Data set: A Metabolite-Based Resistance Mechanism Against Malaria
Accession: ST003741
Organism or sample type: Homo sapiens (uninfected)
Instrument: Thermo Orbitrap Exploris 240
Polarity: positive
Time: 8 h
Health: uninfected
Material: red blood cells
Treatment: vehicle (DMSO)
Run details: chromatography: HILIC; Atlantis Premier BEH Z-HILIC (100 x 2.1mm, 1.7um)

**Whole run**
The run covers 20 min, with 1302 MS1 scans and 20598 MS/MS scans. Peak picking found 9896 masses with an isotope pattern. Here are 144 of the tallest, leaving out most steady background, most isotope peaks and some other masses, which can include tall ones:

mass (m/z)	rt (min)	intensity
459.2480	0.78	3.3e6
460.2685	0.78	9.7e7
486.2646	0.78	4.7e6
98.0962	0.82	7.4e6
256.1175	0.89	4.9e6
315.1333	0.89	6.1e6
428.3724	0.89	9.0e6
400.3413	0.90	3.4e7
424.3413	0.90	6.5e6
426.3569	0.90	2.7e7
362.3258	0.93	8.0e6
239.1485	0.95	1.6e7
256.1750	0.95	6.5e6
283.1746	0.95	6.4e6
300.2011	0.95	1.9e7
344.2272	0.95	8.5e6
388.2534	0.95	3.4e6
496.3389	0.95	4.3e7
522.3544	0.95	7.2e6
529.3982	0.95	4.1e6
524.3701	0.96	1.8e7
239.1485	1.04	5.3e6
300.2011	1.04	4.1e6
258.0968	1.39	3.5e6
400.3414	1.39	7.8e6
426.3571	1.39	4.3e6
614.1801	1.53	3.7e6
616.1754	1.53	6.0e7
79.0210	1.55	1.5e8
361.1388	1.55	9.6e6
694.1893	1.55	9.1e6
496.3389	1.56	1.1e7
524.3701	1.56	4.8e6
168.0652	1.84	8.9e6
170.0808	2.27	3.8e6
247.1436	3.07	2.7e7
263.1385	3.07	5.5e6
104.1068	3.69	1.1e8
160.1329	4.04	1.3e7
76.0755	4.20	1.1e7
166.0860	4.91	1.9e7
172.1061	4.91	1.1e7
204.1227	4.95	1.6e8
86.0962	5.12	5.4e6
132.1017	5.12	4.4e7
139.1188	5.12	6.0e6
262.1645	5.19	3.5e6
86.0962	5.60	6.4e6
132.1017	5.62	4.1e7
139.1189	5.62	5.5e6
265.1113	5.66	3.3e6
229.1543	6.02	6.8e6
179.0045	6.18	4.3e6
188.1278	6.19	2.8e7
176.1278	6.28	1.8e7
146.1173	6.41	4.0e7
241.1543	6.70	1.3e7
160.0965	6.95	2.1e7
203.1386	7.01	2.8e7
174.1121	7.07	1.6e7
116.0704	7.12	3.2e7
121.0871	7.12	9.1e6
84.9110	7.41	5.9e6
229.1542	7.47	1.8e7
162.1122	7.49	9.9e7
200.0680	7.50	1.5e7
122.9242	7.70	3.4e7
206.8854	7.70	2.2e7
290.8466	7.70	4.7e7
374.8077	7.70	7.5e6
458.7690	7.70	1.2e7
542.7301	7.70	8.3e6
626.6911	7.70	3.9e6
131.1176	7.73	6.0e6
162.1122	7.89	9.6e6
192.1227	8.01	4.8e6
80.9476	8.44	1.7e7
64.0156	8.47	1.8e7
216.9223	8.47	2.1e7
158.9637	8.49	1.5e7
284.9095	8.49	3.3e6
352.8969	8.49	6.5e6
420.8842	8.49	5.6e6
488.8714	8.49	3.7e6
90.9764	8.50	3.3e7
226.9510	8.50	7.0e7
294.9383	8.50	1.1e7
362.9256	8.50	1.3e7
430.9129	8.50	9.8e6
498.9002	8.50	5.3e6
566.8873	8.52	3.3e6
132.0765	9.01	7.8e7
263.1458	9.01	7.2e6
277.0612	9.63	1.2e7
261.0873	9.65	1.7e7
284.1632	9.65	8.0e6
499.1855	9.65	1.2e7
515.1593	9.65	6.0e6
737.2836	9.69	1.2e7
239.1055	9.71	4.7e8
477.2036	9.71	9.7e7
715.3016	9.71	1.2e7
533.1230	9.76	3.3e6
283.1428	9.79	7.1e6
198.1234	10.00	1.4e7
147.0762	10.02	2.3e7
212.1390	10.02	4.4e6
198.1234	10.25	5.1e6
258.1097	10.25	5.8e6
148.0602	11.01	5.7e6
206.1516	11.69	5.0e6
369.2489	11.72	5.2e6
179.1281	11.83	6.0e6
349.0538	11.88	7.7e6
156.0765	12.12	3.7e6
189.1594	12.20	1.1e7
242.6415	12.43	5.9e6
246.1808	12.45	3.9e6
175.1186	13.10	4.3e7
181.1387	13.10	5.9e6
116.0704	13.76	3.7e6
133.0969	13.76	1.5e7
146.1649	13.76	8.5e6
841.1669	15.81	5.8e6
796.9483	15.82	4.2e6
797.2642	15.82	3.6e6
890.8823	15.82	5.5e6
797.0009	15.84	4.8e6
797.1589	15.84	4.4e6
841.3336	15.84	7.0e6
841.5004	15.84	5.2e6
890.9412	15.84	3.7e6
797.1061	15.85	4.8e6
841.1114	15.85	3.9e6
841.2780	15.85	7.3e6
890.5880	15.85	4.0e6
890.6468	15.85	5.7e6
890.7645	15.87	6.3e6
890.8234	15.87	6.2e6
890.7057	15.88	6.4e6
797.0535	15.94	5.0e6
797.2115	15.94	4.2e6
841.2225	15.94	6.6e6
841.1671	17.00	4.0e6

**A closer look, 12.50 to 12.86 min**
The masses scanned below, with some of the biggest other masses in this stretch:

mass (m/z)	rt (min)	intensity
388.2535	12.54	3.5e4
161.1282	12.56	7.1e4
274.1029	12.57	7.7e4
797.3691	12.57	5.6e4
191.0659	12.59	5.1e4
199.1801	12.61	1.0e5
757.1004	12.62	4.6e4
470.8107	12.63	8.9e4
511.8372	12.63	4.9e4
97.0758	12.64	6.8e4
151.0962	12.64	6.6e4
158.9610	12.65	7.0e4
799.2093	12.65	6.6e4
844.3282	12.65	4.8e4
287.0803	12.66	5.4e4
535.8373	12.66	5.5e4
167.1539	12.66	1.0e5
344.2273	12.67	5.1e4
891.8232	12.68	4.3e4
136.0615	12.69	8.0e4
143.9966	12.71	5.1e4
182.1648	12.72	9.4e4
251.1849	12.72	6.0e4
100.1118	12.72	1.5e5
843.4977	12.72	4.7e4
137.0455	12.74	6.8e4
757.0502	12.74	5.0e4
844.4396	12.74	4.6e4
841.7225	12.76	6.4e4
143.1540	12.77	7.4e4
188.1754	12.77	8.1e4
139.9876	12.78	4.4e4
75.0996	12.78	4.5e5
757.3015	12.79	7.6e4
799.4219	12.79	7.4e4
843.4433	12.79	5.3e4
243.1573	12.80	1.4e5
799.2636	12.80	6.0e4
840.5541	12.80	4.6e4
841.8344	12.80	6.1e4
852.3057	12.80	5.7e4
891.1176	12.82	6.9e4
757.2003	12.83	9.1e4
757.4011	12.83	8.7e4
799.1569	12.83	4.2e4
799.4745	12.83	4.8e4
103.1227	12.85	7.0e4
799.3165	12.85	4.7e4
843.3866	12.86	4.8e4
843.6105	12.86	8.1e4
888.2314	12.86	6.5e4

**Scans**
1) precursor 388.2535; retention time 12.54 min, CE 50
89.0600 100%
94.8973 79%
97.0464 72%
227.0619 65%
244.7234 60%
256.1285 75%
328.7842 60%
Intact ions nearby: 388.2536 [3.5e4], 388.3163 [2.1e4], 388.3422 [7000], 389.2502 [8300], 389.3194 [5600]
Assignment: [M+NH4]+ of C16H34O9, probably Octaethylene glycol, OCCOCCOCCOCCOCCOCCOCCOCCO. Much of the strong signal is not assigned to this ion. The spectrum may be mixed.

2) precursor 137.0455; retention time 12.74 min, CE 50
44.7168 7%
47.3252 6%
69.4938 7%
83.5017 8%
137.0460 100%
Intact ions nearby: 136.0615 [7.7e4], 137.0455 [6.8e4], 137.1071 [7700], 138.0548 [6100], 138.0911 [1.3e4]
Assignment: Ion formula C5H5N4O+; adduct and structure open. A better scan would help confirm this.

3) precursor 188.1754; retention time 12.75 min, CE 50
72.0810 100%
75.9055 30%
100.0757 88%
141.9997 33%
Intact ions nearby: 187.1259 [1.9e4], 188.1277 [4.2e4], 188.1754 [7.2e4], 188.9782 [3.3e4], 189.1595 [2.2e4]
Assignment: Tentatively N1-Acetylspermidine, CC(=O)NCCCNCCCCN or a related isomer (C9H21N3O, [M+H]+).
Chance of each structure for C9H21N3O [M+H]+: N1-Acetylspermidine, CC(=O)NCCCNCCCCN: 43% | other: 57%
Fragment ions: m/z 72.0810 C4H10N+ | m/z 100.0757 C5H10NO+

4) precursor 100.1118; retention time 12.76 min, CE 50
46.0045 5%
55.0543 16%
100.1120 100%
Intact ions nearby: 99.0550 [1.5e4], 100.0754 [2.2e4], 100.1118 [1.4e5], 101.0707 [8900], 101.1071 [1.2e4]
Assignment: Ion formula C6H14N+; adduct and structure open. A better scan would help confirm this.
Fragment ions: m/z 55.0543 C4H7+ | m/z 100.1120 precursor

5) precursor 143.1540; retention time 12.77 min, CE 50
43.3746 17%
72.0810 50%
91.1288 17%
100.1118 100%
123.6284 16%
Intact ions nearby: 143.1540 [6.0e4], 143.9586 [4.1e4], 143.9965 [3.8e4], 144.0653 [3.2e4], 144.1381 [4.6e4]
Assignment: C8H19N2+; most likely C8H18N2 as [M+H]+. No structure assigned.
Fragment ions: m/z 72.0810 C4H10N+ | m/z 100.1118 C6H14N+

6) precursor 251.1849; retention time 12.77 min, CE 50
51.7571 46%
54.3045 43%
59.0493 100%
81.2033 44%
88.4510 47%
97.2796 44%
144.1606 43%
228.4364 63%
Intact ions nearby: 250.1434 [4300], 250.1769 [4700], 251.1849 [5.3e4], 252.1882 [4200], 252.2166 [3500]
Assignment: Ion formula C12H27O5+; adduct and structure open. A better scan would help confirm this. Much of the strong signal is not assigned to this ion.

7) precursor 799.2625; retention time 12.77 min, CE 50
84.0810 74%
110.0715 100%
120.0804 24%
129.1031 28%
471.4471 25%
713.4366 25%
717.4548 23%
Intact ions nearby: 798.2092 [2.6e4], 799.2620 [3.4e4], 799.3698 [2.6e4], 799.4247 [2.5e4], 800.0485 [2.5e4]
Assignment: Small ions: 120.0804 C8H10N+, 110.0715 C5H8N3+, 84.0810 C5H10N+. Possible markers: 120.0804 (phenylalanine immonium), 110.0715 (histidine immonium), 84.0810 (lysine or pipecolate immonium). The spectrum may be mixed.

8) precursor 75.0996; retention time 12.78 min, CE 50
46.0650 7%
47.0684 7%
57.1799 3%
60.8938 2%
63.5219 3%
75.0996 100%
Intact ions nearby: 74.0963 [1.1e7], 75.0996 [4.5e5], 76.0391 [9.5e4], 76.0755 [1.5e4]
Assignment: Ion formula C4H12N+; adduct and structure open. The selected precursor is its M+1 isotope peak.

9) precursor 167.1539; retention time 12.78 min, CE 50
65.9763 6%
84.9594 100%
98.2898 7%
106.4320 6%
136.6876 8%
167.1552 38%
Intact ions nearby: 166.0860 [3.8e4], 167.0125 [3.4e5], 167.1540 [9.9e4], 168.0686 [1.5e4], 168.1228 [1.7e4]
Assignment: Likely inorganic or metal-containing ion. A better scan would help confirm this. The spectrum may be mixed.

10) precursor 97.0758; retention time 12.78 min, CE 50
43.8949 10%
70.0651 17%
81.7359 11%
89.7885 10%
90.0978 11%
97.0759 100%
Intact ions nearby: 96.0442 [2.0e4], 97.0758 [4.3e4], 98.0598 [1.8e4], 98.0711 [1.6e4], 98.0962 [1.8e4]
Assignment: Ion formula C5H9N2+; adduct and structure open. A better scan would help confirm this.

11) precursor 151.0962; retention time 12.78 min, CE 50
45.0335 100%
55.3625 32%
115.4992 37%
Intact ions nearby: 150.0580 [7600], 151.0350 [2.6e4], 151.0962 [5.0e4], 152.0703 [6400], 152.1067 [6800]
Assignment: C6H15O4+; most likely C6H14O4 as [M+H]+. No structure assigned. A better scan would help confirm this.
Chance of each structure for C6H14O4 [M+H]+: Triethylene glycol, OCCOCCOCCO: 31% | 2,4-dimethoxybutane-1,3-diol, COCC(O)C(CO)OC: 3% | other: 66%
Fragment ions: m/z 45.0335 C2H5O+

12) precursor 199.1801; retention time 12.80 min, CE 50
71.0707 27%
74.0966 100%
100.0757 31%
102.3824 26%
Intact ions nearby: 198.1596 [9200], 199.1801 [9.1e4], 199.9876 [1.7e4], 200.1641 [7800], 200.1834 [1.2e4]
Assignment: C11H23N2O+; most likely C11H22N2O as [M+H]+. No structure assigned. Likely class: Organic carbonic acids and derivatives.
Chance of each structure for C11H22N2O [M+H]+: 3-cyclohexyl-1,1-diethylurea, CCN(CC)C(=O)NC1CCCCC1: 41% | other: 59%
Fragment ions: m/z 74.0966 C4H12N+ | m/z 100.0757 C5H10NO+

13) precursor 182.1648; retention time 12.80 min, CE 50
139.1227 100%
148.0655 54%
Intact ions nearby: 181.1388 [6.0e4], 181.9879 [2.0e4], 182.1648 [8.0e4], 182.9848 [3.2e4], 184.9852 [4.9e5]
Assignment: Ion formula C10H20N3+; adduct and structure open. A better scan would help confirm this.
Fragment ions: m/z 139.1227 C8H15N2+

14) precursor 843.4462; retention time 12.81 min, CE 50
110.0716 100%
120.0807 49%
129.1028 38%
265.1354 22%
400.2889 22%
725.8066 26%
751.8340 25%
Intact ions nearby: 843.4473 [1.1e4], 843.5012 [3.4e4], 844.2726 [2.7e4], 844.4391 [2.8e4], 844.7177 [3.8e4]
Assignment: Small ions: 120.0807 C8H10N+, 110.0716 C5H8N3+. Possible markers: 120.0807 (phenylalanine immonium), 110.0716 (histidine immonium). The spectrum may be mixed.

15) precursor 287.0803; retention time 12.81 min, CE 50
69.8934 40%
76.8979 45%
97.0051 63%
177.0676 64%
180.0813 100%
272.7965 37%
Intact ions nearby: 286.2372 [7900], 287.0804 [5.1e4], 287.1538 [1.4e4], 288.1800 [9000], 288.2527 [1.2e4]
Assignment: Ion formula C9H21O6P2+; adduct and structure open. A better scan would help confirm this.

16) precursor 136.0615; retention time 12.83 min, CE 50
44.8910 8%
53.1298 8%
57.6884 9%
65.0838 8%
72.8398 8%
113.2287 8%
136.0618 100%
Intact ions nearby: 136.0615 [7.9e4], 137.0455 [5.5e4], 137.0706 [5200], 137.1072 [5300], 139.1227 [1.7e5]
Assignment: Ion formula C5H6N5+; adduct and structure open. A better scan would help confirm this.

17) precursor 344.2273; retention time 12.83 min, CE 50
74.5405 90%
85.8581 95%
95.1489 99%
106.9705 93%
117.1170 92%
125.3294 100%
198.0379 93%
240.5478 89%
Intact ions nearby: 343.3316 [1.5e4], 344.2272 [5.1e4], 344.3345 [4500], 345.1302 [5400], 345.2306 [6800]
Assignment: Best ion formula, uncertain: C14H34NO8+. A better scan would help confirm this. Much of the strong signal is not assigned to this ion.

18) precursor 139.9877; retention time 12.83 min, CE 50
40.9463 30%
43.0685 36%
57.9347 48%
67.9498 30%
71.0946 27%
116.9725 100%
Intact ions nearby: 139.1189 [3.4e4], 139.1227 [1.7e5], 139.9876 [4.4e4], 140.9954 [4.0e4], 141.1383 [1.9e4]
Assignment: Likely inorganic or metal-containing ion.

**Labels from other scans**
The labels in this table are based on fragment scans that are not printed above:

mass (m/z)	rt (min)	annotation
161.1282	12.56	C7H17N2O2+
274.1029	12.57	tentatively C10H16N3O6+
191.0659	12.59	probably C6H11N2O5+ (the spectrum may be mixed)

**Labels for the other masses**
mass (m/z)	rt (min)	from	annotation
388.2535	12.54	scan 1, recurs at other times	likely Octaethylene glycol, C16H34O9 [M+NH4]+ (the spectrum may be mixed), usually a lab contaminant (perhaps background, or a peak's tail)
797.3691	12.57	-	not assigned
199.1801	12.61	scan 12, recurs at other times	probably C11H22N2O [M+H]+ (perhaps background, or a peak's tail)
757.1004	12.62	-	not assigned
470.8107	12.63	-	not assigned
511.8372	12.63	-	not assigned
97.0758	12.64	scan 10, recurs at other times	probably C5H9N2+ (perhaps background, or a peak's tail)
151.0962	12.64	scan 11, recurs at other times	probably C6H14O4 [M+H]+ (perhaps background, or a peak's tail)
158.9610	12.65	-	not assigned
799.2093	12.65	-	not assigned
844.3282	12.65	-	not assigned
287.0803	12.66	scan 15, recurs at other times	probably C9H21O6P2+ (perhaps background, or a peak's tail)
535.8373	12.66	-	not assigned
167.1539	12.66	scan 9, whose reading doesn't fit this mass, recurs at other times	not assigned (perhaps background, or a peak's tail)
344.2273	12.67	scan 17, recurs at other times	tentatively C14H34NO8+ (the spectrum may be mixed) (perhaps background, or a peak's tail)
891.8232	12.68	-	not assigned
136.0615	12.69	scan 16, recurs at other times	probably C5H6N5+ (perhaps background, or a peak's tail)
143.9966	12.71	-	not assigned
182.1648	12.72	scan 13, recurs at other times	probably C10H20N3+ (perhaps background, or a peak's tail)
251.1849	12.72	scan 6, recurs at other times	probably C12H27O5+ (the spectrum may be mixed) (perhaps background, or a peak's tail)
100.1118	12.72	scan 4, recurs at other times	probably C6H14N+ (perhaps background, or a peak's tail)
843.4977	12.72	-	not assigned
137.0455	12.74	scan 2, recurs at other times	probably C5H5N4O+ (perhaps background, or a peak's tail)
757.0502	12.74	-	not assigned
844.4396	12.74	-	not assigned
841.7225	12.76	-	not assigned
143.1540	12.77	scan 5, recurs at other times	probably C8H18N2 [M+H]+ (perhaps background, or a peak's tail)
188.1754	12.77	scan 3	tentatively N1-Acetylspermidine or an isomer, C9H21N3O [M+H]+
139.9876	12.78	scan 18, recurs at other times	probably an inorganic or metal-containing ion (perhaps background, or a peak's tail)
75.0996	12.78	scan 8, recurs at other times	perhaps an isotope peak of C4H12N+ (perhaps background, or a peak's tail)
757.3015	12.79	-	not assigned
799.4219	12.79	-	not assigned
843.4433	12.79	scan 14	not assigned
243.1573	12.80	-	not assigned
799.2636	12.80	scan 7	not assigned
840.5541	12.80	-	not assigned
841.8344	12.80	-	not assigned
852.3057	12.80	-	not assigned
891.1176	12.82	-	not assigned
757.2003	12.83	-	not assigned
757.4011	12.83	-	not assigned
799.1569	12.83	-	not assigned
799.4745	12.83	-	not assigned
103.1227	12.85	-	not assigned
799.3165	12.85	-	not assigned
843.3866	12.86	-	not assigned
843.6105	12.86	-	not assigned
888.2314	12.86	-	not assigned